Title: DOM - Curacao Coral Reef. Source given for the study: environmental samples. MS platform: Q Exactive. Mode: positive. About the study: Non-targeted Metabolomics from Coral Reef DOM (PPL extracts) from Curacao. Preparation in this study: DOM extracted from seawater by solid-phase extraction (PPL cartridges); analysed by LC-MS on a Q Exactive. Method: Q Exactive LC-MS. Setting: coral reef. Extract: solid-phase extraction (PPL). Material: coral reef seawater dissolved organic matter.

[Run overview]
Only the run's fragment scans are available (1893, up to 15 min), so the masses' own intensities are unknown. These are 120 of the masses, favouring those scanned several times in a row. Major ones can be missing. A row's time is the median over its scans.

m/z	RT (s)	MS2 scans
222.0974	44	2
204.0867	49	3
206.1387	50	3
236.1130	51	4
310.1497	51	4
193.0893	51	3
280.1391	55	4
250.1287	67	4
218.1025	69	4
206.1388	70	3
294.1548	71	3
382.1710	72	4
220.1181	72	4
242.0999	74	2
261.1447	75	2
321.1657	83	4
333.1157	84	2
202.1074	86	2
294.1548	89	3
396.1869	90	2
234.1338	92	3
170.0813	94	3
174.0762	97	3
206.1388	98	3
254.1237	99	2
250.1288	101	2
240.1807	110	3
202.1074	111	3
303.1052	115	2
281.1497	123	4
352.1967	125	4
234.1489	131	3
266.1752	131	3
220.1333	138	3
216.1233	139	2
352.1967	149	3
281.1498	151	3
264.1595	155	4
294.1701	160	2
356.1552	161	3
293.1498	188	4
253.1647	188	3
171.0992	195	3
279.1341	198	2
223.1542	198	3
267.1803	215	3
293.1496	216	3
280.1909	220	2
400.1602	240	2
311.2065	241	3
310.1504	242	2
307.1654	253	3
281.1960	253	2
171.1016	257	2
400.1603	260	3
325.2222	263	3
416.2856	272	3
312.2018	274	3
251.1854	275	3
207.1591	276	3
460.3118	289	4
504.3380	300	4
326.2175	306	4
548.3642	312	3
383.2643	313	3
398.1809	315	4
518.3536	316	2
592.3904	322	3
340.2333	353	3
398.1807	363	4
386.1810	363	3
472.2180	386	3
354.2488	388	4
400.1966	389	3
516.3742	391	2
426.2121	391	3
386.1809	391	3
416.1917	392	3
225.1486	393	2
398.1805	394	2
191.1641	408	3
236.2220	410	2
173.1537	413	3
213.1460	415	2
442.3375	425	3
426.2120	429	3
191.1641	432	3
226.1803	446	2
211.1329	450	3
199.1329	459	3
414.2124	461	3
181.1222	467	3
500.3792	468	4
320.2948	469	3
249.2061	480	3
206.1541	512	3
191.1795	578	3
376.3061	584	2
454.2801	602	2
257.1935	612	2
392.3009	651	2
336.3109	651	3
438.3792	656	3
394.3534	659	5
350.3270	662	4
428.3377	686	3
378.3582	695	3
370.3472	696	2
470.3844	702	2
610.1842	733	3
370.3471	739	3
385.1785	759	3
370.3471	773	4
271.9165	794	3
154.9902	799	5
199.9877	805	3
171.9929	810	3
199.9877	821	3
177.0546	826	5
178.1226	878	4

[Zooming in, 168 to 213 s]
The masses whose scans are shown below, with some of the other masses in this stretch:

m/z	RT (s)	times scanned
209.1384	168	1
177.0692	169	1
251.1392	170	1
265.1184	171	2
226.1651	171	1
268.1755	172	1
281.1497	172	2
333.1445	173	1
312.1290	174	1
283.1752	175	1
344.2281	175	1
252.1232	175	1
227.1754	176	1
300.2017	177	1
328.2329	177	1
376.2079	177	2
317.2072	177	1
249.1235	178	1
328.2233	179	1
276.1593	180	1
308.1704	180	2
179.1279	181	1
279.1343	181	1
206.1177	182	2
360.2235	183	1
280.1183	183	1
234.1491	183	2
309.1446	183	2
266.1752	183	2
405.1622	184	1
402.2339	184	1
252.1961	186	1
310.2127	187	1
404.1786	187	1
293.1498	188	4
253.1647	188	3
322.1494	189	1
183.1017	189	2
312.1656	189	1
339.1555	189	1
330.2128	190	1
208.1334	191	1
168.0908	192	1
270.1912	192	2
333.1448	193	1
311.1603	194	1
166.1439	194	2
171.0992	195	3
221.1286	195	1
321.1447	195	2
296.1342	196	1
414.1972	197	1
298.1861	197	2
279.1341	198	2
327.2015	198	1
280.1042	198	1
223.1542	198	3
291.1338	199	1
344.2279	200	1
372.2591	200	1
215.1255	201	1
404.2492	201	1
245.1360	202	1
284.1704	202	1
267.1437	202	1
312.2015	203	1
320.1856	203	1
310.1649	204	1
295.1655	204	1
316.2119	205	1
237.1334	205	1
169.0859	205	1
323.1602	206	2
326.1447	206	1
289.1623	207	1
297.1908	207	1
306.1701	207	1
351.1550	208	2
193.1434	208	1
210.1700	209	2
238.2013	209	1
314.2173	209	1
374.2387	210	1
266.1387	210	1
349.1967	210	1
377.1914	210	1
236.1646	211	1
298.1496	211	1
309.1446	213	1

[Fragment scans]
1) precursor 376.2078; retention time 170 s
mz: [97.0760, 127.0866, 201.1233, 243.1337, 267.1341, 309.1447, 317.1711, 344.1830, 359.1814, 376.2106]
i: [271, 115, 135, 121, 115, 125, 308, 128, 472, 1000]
Mass differences fit NH3 to 359.1814. Formula candidates: C16H30N3O7+ 0.88; C17H34N3O2S2+ 0.11. If C16H30N3O7+: assigned product ions: 359.1814 C16H27N2O7+, 317.1711 C14H25N2O6+, 309.1447 C15H21N2O5+, 267.1341 C13H19N2O4+, 243.1337 C11H19N2O4+, 201.1233 C9H17N2O3+, 127.0866 C6H11N2O+, 97.0760 C5H9N2+. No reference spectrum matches.

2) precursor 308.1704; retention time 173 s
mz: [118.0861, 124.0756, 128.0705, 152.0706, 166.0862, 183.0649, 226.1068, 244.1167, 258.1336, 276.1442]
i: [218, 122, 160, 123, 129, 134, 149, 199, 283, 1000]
Ion formula probably C13H26NO7+. Another ion of the same compound would help confirm this. (p = 0.61).
Peak formulas, by exact mass:
- 118.0861: C5H12NO2+
- 124.0756: C7H10NO+
- 128.0705: C6H10NO2+
- 152.0706: C8H10NO2+
- 166.0862: C9H12NO2+
- 226.1068: C11H16NO4+
- 258.1336: C12H20NO5+
- 276.1442: C12H22NO6+ (CH4O lost)

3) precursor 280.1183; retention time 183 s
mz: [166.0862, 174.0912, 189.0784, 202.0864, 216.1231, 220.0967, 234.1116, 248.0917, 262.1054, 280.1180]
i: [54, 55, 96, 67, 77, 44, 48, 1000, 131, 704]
Ion formula C14H18NO5+; adduct and structure open. This scan alone may not settle the call. (p = 0.96).
Peak formulas, by exact mass:
- 166.0862: C9H12NO2+
- 174.0912: C11H12NO+
- 202.0864: C12H12NO2+ (C2H6O3 lost)
- 220.0967: C12H14NO3+ (C2H4O2 lost)
- 234.1116: C13H16NO3+ (CH2O2 lost)
- 248.0917: C13H14NO4+ (CH4O lost)
- 280.1180: C14H18NO5+ precursor

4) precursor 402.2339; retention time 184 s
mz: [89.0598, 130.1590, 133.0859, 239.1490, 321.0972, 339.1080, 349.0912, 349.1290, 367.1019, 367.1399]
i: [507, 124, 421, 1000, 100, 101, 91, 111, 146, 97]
C16H36NO10+; most likely C16H32O10 as [M+NH4]+. No structure assigned. (p = 0.97). Class: Organooxygen compounds.
Peak formulas, by exact mass:
- 89.0598: C4H9O2+
- 133.0859: C6H13O3+
- 239.1490: C10H23O6+

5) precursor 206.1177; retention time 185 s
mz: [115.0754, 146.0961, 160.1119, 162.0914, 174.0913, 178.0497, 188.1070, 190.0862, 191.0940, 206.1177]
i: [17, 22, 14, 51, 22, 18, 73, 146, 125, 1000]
Ion formula C12H16NO2+; adduct and structure open. (p = 1.00).
Peak formulas, by exact mass:
- 115.0754: C6H11O2+ (C6H5N lost)
- 146.0961: C10H12N+ (C2H4O2 lost)
- 160.1119: C11H14N+ (CH2O2 lost)
- 162.0914: C10H12NO+ (C2H4O lost)
- 174.0913: C11H12NO+ (CH4O lost)
- 188.1070: C12H14NO+ (H2O lost)
- 190.0862: C11H12NO2+ (CH4 lost)
- 191.0940: C11H13NO2+•
- 206.1177: C12H16NO2+ precursor

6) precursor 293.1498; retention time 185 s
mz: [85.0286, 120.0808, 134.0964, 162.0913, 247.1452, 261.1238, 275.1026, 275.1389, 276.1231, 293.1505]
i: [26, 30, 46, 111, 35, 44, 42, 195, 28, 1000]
C15H21N2O4+; most likely C15H20N2O4 as [M+H]+. No structure assigned. (p = 0.79).
Peak formulas, by exact mass:
- 85.0286: C4H5O2+
- 120.0808: C8H10N+
- 134.0964: C9H12N+
- 162.0913: C10H12NO+
- 261.1238: C14H17N2O3+ (CH4O lost)
- 275.1389: C15H19N2O3+ (H2O lost)
- 276.1231: C15H18NO4+ (NH3 lost)
- 293.1505: C15H21N2O4+ precursor

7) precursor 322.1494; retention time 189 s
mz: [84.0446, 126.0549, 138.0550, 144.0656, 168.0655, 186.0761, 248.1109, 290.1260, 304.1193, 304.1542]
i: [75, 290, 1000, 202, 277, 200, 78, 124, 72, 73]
C13H24NO8+; most likely C13H23NO8 as [M+H]+. No structure assigned. (p = 0.95). Class: Organooxygen compounds.
Peak formulas, by exact mass:
- 84.0446: C4H6NO+
- 126.0549: C6H8NO2+
- 138.0550: C7H8NO2+
- 144.0656: C6H10NO3+
- 168.0655: C8H10NO3+
- 186.0761: C8H12NO4+

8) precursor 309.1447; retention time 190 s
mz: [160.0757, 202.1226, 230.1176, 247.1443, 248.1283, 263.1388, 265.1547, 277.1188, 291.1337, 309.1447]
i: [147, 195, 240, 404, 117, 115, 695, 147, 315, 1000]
Ion formula C15H21N2O5+; adduct and structure open. (p = 1.00).
Peak formulas, by exact mass:
- 160.0757: C10H10NO+
- 202.1226: C13H16NO+
- 230.1176: C14H16NO2+ (CH5NO3 lost)
- 247.1443: C14H19N2O2+ (CH2O3 lost)
- 248.1283: C14H18NO3+ (CH3NO2 lost)
- 263.1388: C14H19N2O3+ (CH2O2 lost)
- 265.1547: C14H21N2O3+ (CO2 lost)
- 277.1188: C14H17N2O4+ (CH4O lost)
- 291.1337: C15H19N2O4+ (H2O lost)
- 309.1447: C15H21N2O5+ precursor

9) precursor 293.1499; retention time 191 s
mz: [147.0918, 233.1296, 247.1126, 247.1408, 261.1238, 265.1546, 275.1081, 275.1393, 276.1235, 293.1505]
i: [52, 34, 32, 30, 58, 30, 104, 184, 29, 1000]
Ion formula C15H21N2O4+; adduct and structure open. Possibly formed in the source. (p = 0.98).
Peak formulas, by exact mass:
- 147.0918: C9H11N2+
- 261.1238: C14H17N2O3+ (CH4O lost)
- 265.1546: C14H21N2O3+ (CO lost)
- 275.1393: C15H19N2O3+ (H2O lost)
- 276.1235: C15H18NO4+ (NH3 lost)
- 293.1505: C15H21N2O4+ precursor

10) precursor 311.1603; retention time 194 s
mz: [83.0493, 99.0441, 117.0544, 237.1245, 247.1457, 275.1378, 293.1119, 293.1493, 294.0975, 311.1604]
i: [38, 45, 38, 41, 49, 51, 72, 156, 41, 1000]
Ion formula C15H23N2O5+; adduct and structure open. This scan alone may not settle the call. (p = 0.94).
Peak formulas, by exact mass:
- 83.0493: C5H7O+
- 99.0441: C5H7O2+
- 117.0544: C5H9O3+
- 293.1493: C15H21N2O4+ (H2O lost)
- 311.1604: C15H23N2O5+ precursor

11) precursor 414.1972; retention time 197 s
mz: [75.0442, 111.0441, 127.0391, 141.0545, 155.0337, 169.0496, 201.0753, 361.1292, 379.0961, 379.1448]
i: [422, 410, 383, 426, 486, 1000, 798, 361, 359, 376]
C16H32NO11+; most likely C16H28O11 as [M+NH4]+. No structure assigned. (p = 0.92). Class: Organooxygen compounds.
Peak formulas, by exact mass:
- 75.0442: C3H7O2+
- 111.0441: C6H7O2+
- 127.0391: C6H7O3+
- 141.0545: C7H9O3+
- 155.0337: C7H7O4+
- 169.0496: C8H9O4+
- 201.0753: C9H13O5+

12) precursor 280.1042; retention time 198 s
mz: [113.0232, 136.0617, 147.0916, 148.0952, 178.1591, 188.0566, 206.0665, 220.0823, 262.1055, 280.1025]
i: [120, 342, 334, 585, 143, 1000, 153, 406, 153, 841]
C11H14N5O4+; most likely C11H13N5O4 as [M+H]+. No structure assigned. (p = 0.94). Class: Carboxylic acids and derivatives.
Structure candidates for C11H13N5O4 [M+H]+, most likely first:
- 0.17 COC(=O)CC(Nc1ncnc2nc[nH]c12)C(=O)OC (in silico)
- 0.83 other
Peak formulas, by exact mass:
- 113.0232: C5H5O3+
- 136.0617: C5H6N5+
- 147.0916: C9H11N2+
- 188.0566: C8H6N5O+ (C3H8O3 lost)
- 206.0665: C8H8N5O2+ (C3H6O2 lost)
- 220.0823: C9H10N5O2+ (C2H4O2 lost)
- 280.1025: C11H14N5O4+ precursor

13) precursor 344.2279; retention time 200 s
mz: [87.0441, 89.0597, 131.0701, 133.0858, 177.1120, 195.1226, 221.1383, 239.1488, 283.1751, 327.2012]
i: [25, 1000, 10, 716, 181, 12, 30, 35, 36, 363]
Best structure, with high confidence: heptaethylene glycol, OCCOCCOCCOCCOCCOCCOCCO (C14H30O8, [M+NH4]+). (p = 0.96). Class: Organooxygen compounds.
Structure candidates for C14H30O8 [M+NH4]+, most likely first:
- 0.96 heptaethylene glycol, OCCOCCOCCOCCOCCOCCOCCO
- 0.04 other
Peak formulas, by exact mass:
- 89.0597: C4H9O2+ from *CCOCCO
- 133.0858: C6H13O3+ from *CCOCCOCCO
- 177.1120: C8H17O4+ from *CCOCCOCCOCCO
- 327.2012: C14H31O8+ (NH3 lost)

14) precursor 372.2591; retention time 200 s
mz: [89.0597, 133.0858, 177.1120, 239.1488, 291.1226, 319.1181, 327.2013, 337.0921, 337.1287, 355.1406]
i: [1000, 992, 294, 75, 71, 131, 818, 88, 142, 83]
C16H38NO8+; most likely C16H34O8 as [M+NH4]+. No structure assigned. (p = 0.95).
Structure candidates for C16H34O8 [M+NH4]+, most likely first:
- 0.20 CCOCCOCCOCCOCCOCCOCCOCCO
- 0.80 other
Peak formulas, by exact mass:
- 89.0597: C4H9O2+
- 133.0858: C6H13O3+
- 177.1120: C8H17O4+
- 239.1488: C10H23O6+
- 327.2013: C14H31O8+ (C2H7N lost)

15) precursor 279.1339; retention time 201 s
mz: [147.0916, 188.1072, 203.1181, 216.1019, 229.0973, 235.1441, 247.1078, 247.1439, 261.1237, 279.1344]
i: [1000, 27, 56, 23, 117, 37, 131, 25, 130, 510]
Ion formula C14H19N2O4+; adduct and structure open. (p = 0.99).
Peak formulas, by exact mass:
- 147.0916: C9H11N2+
- 203.1181: C12H15N2O+ (C2H4O3 lost)
- 229.0973: C13H13N2O2+
- 247.1078: C13H15N2O3+ (CH4O lost)
- 261.1237: C14H17N2O3+ (H2O lost)
- 279.1344: C14H19N2O4+ precursor

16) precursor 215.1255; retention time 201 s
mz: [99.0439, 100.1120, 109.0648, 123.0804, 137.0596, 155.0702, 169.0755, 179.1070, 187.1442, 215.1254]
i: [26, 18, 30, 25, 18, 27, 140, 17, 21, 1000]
Ion formula C9H20NaO4+; adduct and structure open. Another ion of the same compound would help confirm this.

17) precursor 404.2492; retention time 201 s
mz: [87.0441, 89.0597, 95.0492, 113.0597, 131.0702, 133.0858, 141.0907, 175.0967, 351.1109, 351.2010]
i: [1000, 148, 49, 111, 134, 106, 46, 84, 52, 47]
Ion formula probably C16H38NO10+. Another ion of the same compound would help confirm this. (p = 0.76).
Peak formulas, by exact mass:
- 87.0441: C4H7O2+
- 89.0597: C4H9O2+
- 95.0492: C6H7O+
- 113.0597: C6H9O2+
- 131.0702: C6H11O3+
- 133.0858: C6H13O3+
- 141.0907: C8H13O2+
- 175.0967: C8H15O4+
- 351.2010: C16H31O8+ (2 H2O + NH3 lost)

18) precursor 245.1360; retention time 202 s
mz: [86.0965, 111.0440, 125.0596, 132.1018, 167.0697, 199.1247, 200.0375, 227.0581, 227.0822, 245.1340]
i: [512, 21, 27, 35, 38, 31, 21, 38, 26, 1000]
By mass alone: 86.0965 C5H12N+. Possible markers: 86.0965 (leucine or isoleucine immonium). No formula scored well. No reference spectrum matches.

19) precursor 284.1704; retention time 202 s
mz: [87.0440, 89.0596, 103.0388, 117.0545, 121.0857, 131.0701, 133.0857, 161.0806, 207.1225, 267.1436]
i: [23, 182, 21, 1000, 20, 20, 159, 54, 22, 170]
[M+NH4]+ of C11H22O7; best candidate, uncertain: COC(=O)COCCOCCOCCOCCO. (p = 0.69). Class: Carboxylic acids and derivatives.
Structure candidates for C11H22O7 [M+NH4]+, most likely first:
- 0.69 COC(=O)COCCOCCOCCOCCO
- 0.31 other
Peak formulas, by exact mass:
- 89.0596: C4H9O2+
- 117.0545: C5H9O3+
- 133.0857: C6H13O3+
- 267.1436: C11H23O7+ (NH3 lost)

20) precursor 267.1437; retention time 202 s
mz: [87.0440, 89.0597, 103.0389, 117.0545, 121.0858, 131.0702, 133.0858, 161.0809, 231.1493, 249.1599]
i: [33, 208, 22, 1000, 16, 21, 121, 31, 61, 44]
Elutes with scan 19, and the two masses fit one molecule, C11H22O7, as [M+NH4]+ there and [M+H]+ here. So this ion is probably C11H23O7+.
Structure candidates for C11H22O7 [M+H]+, most likely first:
- 0.37 COC(=O)COCCOCCOCCOCCO
- 0.63 other
Peak formulas, by exact mass:
- 89.0597: C4H9O2+
- 117.0545: C5H9O3+
- 133.0858: C6H13O3+

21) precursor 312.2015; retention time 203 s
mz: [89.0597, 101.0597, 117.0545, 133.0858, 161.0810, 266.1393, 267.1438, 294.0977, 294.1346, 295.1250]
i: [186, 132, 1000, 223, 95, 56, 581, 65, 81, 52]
C13H30NO7+; most likely C13H26O7 as [M+NH4]+. No structure assigned. (p = 0.76).
Peak formulas, by exact mass:
- 89.0597: C4H9O2+
- 101.0597: C5H9O2+
- 117.0545: C5H9O3+
- 133.0858: C6H13O3+
- 161.0810: C7H13O4+
- 267.1438: C11H23O7+ (C2H7N lost)

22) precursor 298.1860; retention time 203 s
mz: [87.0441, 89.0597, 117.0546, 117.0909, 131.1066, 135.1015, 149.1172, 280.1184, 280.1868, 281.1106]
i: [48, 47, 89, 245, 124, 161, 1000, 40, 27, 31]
C12H28NO7+; most likely C12H24O7 as [M+NH4]+. No structure assigned. (p = 0.90).
Peak formulas, by exact mass:
- 87.0441: C4H7O2+
- 89.0597: C4H9O2+
- 117.0546: C5H9O3+
- 117.0909: C6H13O2+
- 131.1066: C7H15O2+
- 135.1015: C6H15O3+
- 149.1172: C7H17O3+

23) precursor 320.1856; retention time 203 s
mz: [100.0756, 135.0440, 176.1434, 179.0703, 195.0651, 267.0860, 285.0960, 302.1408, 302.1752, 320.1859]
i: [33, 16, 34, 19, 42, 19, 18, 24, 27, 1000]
Ion formula C18H26NO4+; adduct and structure open. (p = 0.95).
Peak formulas, by exact mass:
- 100.0756: C5H10NO+
- 135.0440: C8H7O2+
- 176.1434: C12H18N+
- 179.0703: C10H11O3+
- 195.0651: C10H11O4+
- 302.1752: C18H24NO3+ (H2O lost)
- 320.1859: C18H26NO4+ precursor

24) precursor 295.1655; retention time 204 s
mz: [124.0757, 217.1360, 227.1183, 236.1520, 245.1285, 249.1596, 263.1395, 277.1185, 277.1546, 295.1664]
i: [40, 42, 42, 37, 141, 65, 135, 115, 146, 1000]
Ion formula probably C15H23N2O4+. (p = 0.67).
Peak formulas, by exact mass:
- 124.0757: C7H10NO+
- 227.1183: C14H15N2O+
- 236.1520: C13H20N2O2+•
- 245.1285: C14H17N2O2+
- 249.1596: C14H21N2O2+ (CH2O2 lost)
- 263.1395: C14H19N2O3+ (CH4O lost)
- 277.1546: C15H21N2O3+ (H2O lost)
- 295.1664: C15H23N2O4+ precursor

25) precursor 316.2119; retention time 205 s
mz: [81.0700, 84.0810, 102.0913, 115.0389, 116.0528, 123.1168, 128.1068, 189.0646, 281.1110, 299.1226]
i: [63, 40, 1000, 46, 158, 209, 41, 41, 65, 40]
C16H30NO5+; most likely C16H29NO5 as [M+H]+. No structure assigned. (p = 0.84).
Peak formulas, by exact mass:
- 81.0700: C6H9+
- 102.0913: C5H12NO+
- 115.0389: C5H7O3+
- 123.1168: C9H15+
- 128.1068: C7H14NO+

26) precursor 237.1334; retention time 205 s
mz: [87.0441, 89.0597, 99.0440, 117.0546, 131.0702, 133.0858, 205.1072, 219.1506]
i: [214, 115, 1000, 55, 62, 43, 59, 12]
C10H21O6+; most likely C10H20O6 as [M+H]+. No structure assigned. (p = 0.99). Class: Carboxylic acids and derivatives.
Structure candidates for C10H20O6 [M+H]+, most likely first:
- 0.07 methyl 3-[2-[2-(2-hydroxyethoxy)ethoxy]ethoxy]propanoate, COC(=O)CCOCCOCCOCCO
- 0.04 COCCOC(=O)CCOCCOCCO (in silico)
- 0.89 other
Peak formulas, by exact mass:
- 87.0441: C4H7O2+
- 89.0597: C4H9O2+
- 99.0440: C5H7O2+
- 117.0546: C5H9O3+
- 131.0702: C6H11O3+
- 133.0858: C6H13O3+
- 205.1072: C9H17O5+ (CH4O lost)

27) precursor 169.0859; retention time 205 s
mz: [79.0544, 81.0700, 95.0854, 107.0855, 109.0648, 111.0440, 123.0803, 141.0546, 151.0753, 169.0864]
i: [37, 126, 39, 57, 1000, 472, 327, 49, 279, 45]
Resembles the [M+H-H2O]+ spectrum of 3-hydroxy-4,6-nonadienoic acid (CCC=CC=CC(O)CC(=O)O, m/z 153.0910); the precursor differs by +O. That gives C9H13O3+. Treat the relationship as a lead only.
Peak formulas, by exact mass:
- 79.0544: C6H7+ (C3H6O3 lost)
- 81.0700: C6H9+ (C3H4O3 lost)
- 107.0855: C8H11+ (CH2O3 lost)
- 109.0648: C7H9O+ (C2H4O2 lost)
- 111.0440: C6H7O2+ (C3H6O lost)
- 123.0803: C8H11O+ (CH2O2 lost)
- 151.0753: C9H11O2+ (H2O lost)
- 169.0864: C9H13O3+ precursor

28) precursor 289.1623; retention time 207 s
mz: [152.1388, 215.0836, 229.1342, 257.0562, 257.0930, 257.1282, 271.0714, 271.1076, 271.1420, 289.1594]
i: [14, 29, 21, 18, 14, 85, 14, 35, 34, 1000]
No formula scored well. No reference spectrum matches.

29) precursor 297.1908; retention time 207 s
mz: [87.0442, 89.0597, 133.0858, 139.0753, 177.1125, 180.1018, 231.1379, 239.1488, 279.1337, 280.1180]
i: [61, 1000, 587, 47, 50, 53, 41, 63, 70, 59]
C13H29O7+; most likely C13H28O7 as [M+H]+. No structure assigned. (p = 0.98). Class: Organooxygen compounds.
Peak formulas, by exact mass:
- 87.0442: C4H7O2+
- 89.0597: C4H9O2+
- 133.0858: C6H13O3+
- 139.0753: C8H11O2+
- 177.1125: C8H17O4+
- 239.1488: C10H23O6+ (C3H6O lost)

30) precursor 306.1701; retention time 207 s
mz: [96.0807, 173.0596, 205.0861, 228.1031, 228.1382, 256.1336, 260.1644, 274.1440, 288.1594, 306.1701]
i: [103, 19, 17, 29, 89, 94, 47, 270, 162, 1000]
C17H24NO4+; most likely C17H23NO4 as [M+H]+. No structure assigned. (p = 0.88).
Peak formulas, by exact mass:
- 96.0807: C6H10N+
- 173.0596: C11H9O2+
- 205.0861: C12H13O3+
- 228.1382: C15H18NO+ (C2H6O3 lost)
- 256.1336: C16H18NO2+
- 260.1644: C16H22NO2+ (CH2O2 lost)
- 274.1440: C16H20NO3+ (CH4O lost)
- 288.1594: C17H22NO3+ (H2O lost)
- 306.1701: C17H24NO4+ precursor

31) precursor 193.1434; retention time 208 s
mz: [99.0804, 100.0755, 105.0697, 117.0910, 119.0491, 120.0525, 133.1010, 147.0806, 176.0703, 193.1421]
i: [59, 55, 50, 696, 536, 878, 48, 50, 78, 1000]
C9H21O4+; most likely C9H20O4 as [M+H]+. No structure assigned.

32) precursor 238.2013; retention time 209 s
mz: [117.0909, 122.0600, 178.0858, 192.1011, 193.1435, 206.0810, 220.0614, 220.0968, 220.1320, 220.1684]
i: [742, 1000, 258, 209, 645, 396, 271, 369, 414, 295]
C11H28NO4+; most likely C11H24O4 as [M+NH4]+. No structure assigned.

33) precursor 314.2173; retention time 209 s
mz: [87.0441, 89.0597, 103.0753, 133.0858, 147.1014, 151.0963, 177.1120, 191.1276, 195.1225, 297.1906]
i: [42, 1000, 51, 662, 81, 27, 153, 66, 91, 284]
Elutes with scan 29, and together they fit one molecule, C13H28O7, as [M+H]+ there and [M+NH4]+ here. That would make the ion C13H32NO7+.
Peak formulas, by exact mass:
- 87.0441: C4H7O2+
- 89.0597: C4H9O2+
- 103.0753: C5H11O2+
- 133.0858: C6H13O3+
- 147.1014: C7H15O3+
- 195.1225: C8H19O5+
- 297.1906: C13H29O7+ (NH3 lost)

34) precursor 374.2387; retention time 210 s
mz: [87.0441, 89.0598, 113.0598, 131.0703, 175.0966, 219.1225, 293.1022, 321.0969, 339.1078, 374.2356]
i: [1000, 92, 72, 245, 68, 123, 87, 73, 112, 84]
Ion formula probably C15H36NO9+. The call may need more than this one scan. (p = 0.70).
Structure candidates for C15H32O9 [M+NH4]+, most likely first:
- 0.10 OCCOCCOCCOCCOCCOCCOCC(O)CO
- 0.90 other
Peak formulas, by exact mass:
- 87.0441: C4H7O2+
- 89.0598: C4H9O2+
- 113.0598: C6H9O2+
- 131.0703: C6H11O3+
- 175.0966: C8H15O4+
- 374.2356: C15H36NO9+ precursor

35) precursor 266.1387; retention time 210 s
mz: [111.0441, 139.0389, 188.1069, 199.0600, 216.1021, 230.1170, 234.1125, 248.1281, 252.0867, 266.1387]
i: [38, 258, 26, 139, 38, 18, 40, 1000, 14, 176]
Ion formula C14H20NO4+; adduct and structure open. (p = 1.00).
Peak formulas, by exact mass:
- 139.0389: C7H7O3+
- 234.1125: C13H16NO3+ (CH4O lost)
- 248.1281: C14H18NO3+ (H2O lost)
- 266.1387: C14H20NO4+ precursor

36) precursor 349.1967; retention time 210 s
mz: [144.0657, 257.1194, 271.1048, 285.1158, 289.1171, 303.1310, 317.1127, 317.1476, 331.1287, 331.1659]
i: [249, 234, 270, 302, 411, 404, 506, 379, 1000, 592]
Ion formula probably C15H29N2O7+. Another ion of the same compound would help confirm this.

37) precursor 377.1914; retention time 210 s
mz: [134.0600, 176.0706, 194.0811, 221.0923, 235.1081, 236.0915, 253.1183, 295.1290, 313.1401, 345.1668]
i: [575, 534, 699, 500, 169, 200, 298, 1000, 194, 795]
C16H29N2O8+; most likely C16H28N2O8 as [M+H]+. No structure assigned. (p = 0.88).
Peak formulas, by exact mass:
- 134.0600: C8H8NO+
- 176.0706: C10H10NO2+
- 194.0811: C10H12NO3+
- 295.1290: C14H19N2O5+
- 313.1401: C14H21N2O6+

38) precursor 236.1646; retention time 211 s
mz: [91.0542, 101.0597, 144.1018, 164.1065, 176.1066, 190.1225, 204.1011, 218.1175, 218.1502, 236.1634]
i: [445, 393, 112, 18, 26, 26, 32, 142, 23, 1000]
Ion formula C14H22NO2+; adduct and structure open. (p = 0.99).
Structure candidates, most likely first:
- 0.24 benzyl-(4-methoxy-4-oxobutyl)-dimethylazanium, COC(=O)CCC[N+](C)(C)Cc1ccccc1 as [M]+
- 0.05 5-(1-phenylpropan-2-ylamino)pentanoic acid, CC(Cc1ccccc1)NCCCCC(=O)O as [M+H]+
- 0.71 other
Peak formulas, by exact mass:
- 91.0542: C7H7+
- 101.0597: C5H9O2+
- 144.1018: C7H14NO2+ (C7H8 lost)
- 176.1066: C11H14NO+ (C3H8O lost)
- 190.1225: C12H16NO+ (C2H6O lost)
- 236.1634: C14H22NO2+ precursor

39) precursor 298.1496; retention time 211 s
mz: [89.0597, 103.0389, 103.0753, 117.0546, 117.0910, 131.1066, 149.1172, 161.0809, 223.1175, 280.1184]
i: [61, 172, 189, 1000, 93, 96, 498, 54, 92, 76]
[M+NH4]+ of C11H20O8; best candidate, uncertain: COC(=O)COCCOCCOCCOCC(=O)O. (p = 0.52). Class: Carboxylic acids and derivatives.
Structure candidates for C11H20O8 [M+NH4]+, most likely first:
- 0.52 COC(=O)COCCOCCOCCOCC(=O)O
- 0.48 other
Peak formulas, by exact mass:
- 89.0597: C4H9O2+
- 103.0389: C4H7O3+
- 103.0753: C5H11O2+
- 117.0546: C5H9O3+
- 117.0910: C6H13O2+
- 131.1066: C7H15O2+
- 149.1172: C7H17O3+
- 161.0809: C7H13O4+
- 223.1175: C9H19O6+ (C2H5NO2 lost)

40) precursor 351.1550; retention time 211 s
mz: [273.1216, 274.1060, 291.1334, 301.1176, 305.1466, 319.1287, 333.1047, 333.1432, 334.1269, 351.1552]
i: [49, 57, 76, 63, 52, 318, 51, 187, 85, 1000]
Ion formula probably C17H23N2O6+. This scan alone may not settle the call.

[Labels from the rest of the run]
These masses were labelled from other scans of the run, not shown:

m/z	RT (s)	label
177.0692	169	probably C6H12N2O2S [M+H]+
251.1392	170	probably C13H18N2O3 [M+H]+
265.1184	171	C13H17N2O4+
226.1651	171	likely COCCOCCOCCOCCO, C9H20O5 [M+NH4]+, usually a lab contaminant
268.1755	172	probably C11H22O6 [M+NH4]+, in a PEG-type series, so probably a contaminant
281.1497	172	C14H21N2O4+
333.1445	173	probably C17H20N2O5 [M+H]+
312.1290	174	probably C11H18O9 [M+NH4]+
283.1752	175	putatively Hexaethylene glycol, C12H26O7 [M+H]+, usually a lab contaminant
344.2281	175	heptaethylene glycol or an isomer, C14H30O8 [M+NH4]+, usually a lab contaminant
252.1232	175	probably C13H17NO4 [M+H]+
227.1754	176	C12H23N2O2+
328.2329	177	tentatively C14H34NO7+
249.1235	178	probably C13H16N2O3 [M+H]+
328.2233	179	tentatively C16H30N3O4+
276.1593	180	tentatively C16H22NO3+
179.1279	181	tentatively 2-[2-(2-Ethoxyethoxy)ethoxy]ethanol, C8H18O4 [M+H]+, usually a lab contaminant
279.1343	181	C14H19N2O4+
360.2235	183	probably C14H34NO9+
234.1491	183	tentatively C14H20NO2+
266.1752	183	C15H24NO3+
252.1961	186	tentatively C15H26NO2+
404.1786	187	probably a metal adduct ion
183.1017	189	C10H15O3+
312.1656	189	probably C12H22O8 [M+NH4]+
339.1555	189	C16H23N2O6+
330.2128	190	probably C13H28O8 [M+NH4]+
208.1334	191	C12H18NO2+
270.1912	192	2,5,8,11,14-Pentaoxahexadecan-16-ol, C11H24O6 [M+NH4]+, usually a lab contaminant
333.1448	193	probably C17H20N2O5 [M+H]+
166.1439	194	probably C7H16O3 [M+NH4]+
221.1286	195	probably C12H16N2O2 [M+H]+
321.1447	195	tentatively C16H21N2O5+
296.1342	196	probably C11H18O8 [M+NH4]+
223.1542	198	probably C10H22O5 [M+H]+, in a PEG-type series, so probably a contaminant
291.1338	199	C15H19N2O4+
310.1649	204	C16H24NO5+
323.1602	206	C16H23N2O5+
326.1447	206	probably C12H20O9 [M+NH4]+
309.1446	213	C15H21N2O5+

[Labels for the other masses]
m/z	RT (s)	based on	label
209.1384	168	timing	probably [M+H]+ of the molecule that gives 226.1651 (likely COCCOCCOCCOCCO), usually a lab contaminant
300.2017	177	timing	probably [M+NH4]+ of the molecule that gives 283.1752 (putatively Hexaethylene glycol), usually a lab contaminant
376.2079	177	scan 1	unassigned
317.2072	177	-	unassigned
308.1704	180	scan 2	tentatively C13H26NO7+
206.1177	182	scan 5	C12H16NO2+
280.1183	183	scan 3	probably C14H18NO5+
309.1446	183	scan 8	C15H21N2O5+
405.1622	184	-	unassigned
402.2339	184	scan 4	probably C16H32O10 [M+NH4]+
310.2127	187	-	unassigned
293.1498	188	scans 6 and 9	probably C15H20N2O4 [M+H]+
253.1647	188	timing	probably [M+H]+ of the molecule that gives 270.1912 (2,5,8,11,14-Pentaoxahexadecan-16-ol), usually a lab contaminant
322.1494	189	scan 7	probably C13H23NO8 [M+H]+
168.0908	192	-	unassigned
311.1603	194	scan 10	probably C15H23N2O5+
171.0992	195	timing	probably [M+Na]+ of the molecule that gives 166.1439 (C7H16O3)
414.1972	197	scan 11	probably C16H28O11 [M+NH4]+
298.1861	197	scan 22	probably C12H24O7 [M+NH4]+
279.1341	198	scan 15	C14H19N2O4+
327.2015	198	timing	probably [M+H]+ of the molecule that gives 344.2279 (heptaethylene glycol), usually a lab contaminant
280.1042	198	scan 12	probably C11H13N5O4 [M+H]+
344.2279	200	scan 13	heptaethylene glycol, C14H30O8 [M+NH4]+, usually a lab contaminant
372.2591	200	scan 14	probably C16H34O8 [M+NH4]+
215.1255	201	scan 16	probably C9H20NaO4+
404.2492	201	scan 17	tentatively C16H38NO10+
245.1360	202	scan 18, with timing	probably [M+Na]+ of the molecule that gives 223.1542 (C10H22O5), in a PEG-type series, so probably a contaminant
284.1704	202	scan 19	tentatively COC(=O)COCCOCCOCCOCCO, C11H22O7 [M+NH4]+, usually a lab contaminant
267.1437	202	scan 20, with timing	probably [M+H]+ of the molecule that gives 284.1704 (tentatively COC(=O)COCCOCCOCCOCCO), usually a lab contaminant
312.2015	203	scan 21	probably C13H26O7 [M+NH4]+, in a PEG-type series, so probably a contaminant
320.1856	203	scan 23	C18H26NO4+
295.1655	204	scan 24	tentatively C15H23N2O4+
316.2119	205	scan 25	probably C16H29NO5 [M+H]+
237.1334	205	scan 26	probably C10H20O6 [M+H]+
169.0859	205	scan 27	C9H13O3+
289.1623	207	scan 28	unassigned
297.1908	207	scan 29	probably C13H28O7 [M+H]+
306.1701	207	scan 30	probably C17H23NO4 [M+H]+
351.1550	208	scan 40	tentatively C17H23N2O6+
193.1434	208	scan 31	probably C9H20O4 [M+H]+
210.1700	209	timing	probably [M+NH4]+ of the molecule that gives 193.1434 (C9H20O4)
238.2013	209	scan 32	probably C11H24O4 [M+NH4]+
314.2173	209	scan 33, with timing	probably [M+NH4]+ of the molecule that gives 297.1908 (C13H28O7)
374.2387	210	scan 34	tentatively C15H36NO9+
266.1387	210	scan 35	C14H20NO4+
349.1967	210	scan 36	tentatively C15H29N2O7+
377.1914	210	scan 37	probably C16H28N2O8 [M+H]+
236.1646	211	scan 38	C14H22NO2+
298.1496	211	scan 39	tentatively COC(=O)COCCOCCOCCOCC(=O)O, C11H20O8 [M+NH4]+, usually a lab contaminant

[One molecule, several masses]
- At 171 s, 2 masses probably come from one molecule, likely COCCOCCOCCOCCO (C9H20O5), usually a lab contaminant: 226.1651 [M+NH4]+ and 209.1384 [M+H]+.
- At 175 s, 2 masses probably come from one molecule, putatively Hexaethylene glycol (C12H26O7), usually a lab contaminant: 283.1752 [M+H]+ and 300.2017 [M+NH4]+.
- At 192 s, 2 masses probably come from one molecule, 2,5,8,11,14-Pentaoxahexadecan-16-ol (C11H24O6), usually a lab contaminant: 270.1912 [M+NH4]+ and 253.1647 [M+H]+.
- At 194 s, 2 masses probably come from one molecule, C7H16O3: 166.1439 [M+NH4]+ and 171.0992 [M+Na]+.
- At 198 s, 2 masses probably come from one molecule, C10H22O5, in a PEG-type series, so probably a contaminant: 223.1542 [M+H]+ and 245.1360 [M+Na]+.
- At 200 s, 2 masses probably come from one molecule, heptaethylene glycol (C14H30O8), usually a lab contaminant: 344.2279 [M+NH4]+ and 327.2015 [M+H]+.
- At 202 s, 2 masses probably come from one molecule, tentatively COC(=O)COCCOCCOCCOCCO (C11H22O7), usually a lab contaminant: 284.1704 [M+NH4]+ and 267.1437 [M+H]+.
- At 207 s, 2 masses probably come from one molecule, C13H28O7: 297.1908 [M+H]+ and 314.2173 [M+NH4]+.
- At 208 s, 2 masses probably come from one molecule, C9H20O4: 193.1434 [M+H]+ and 210.1700 [M+NH4]+.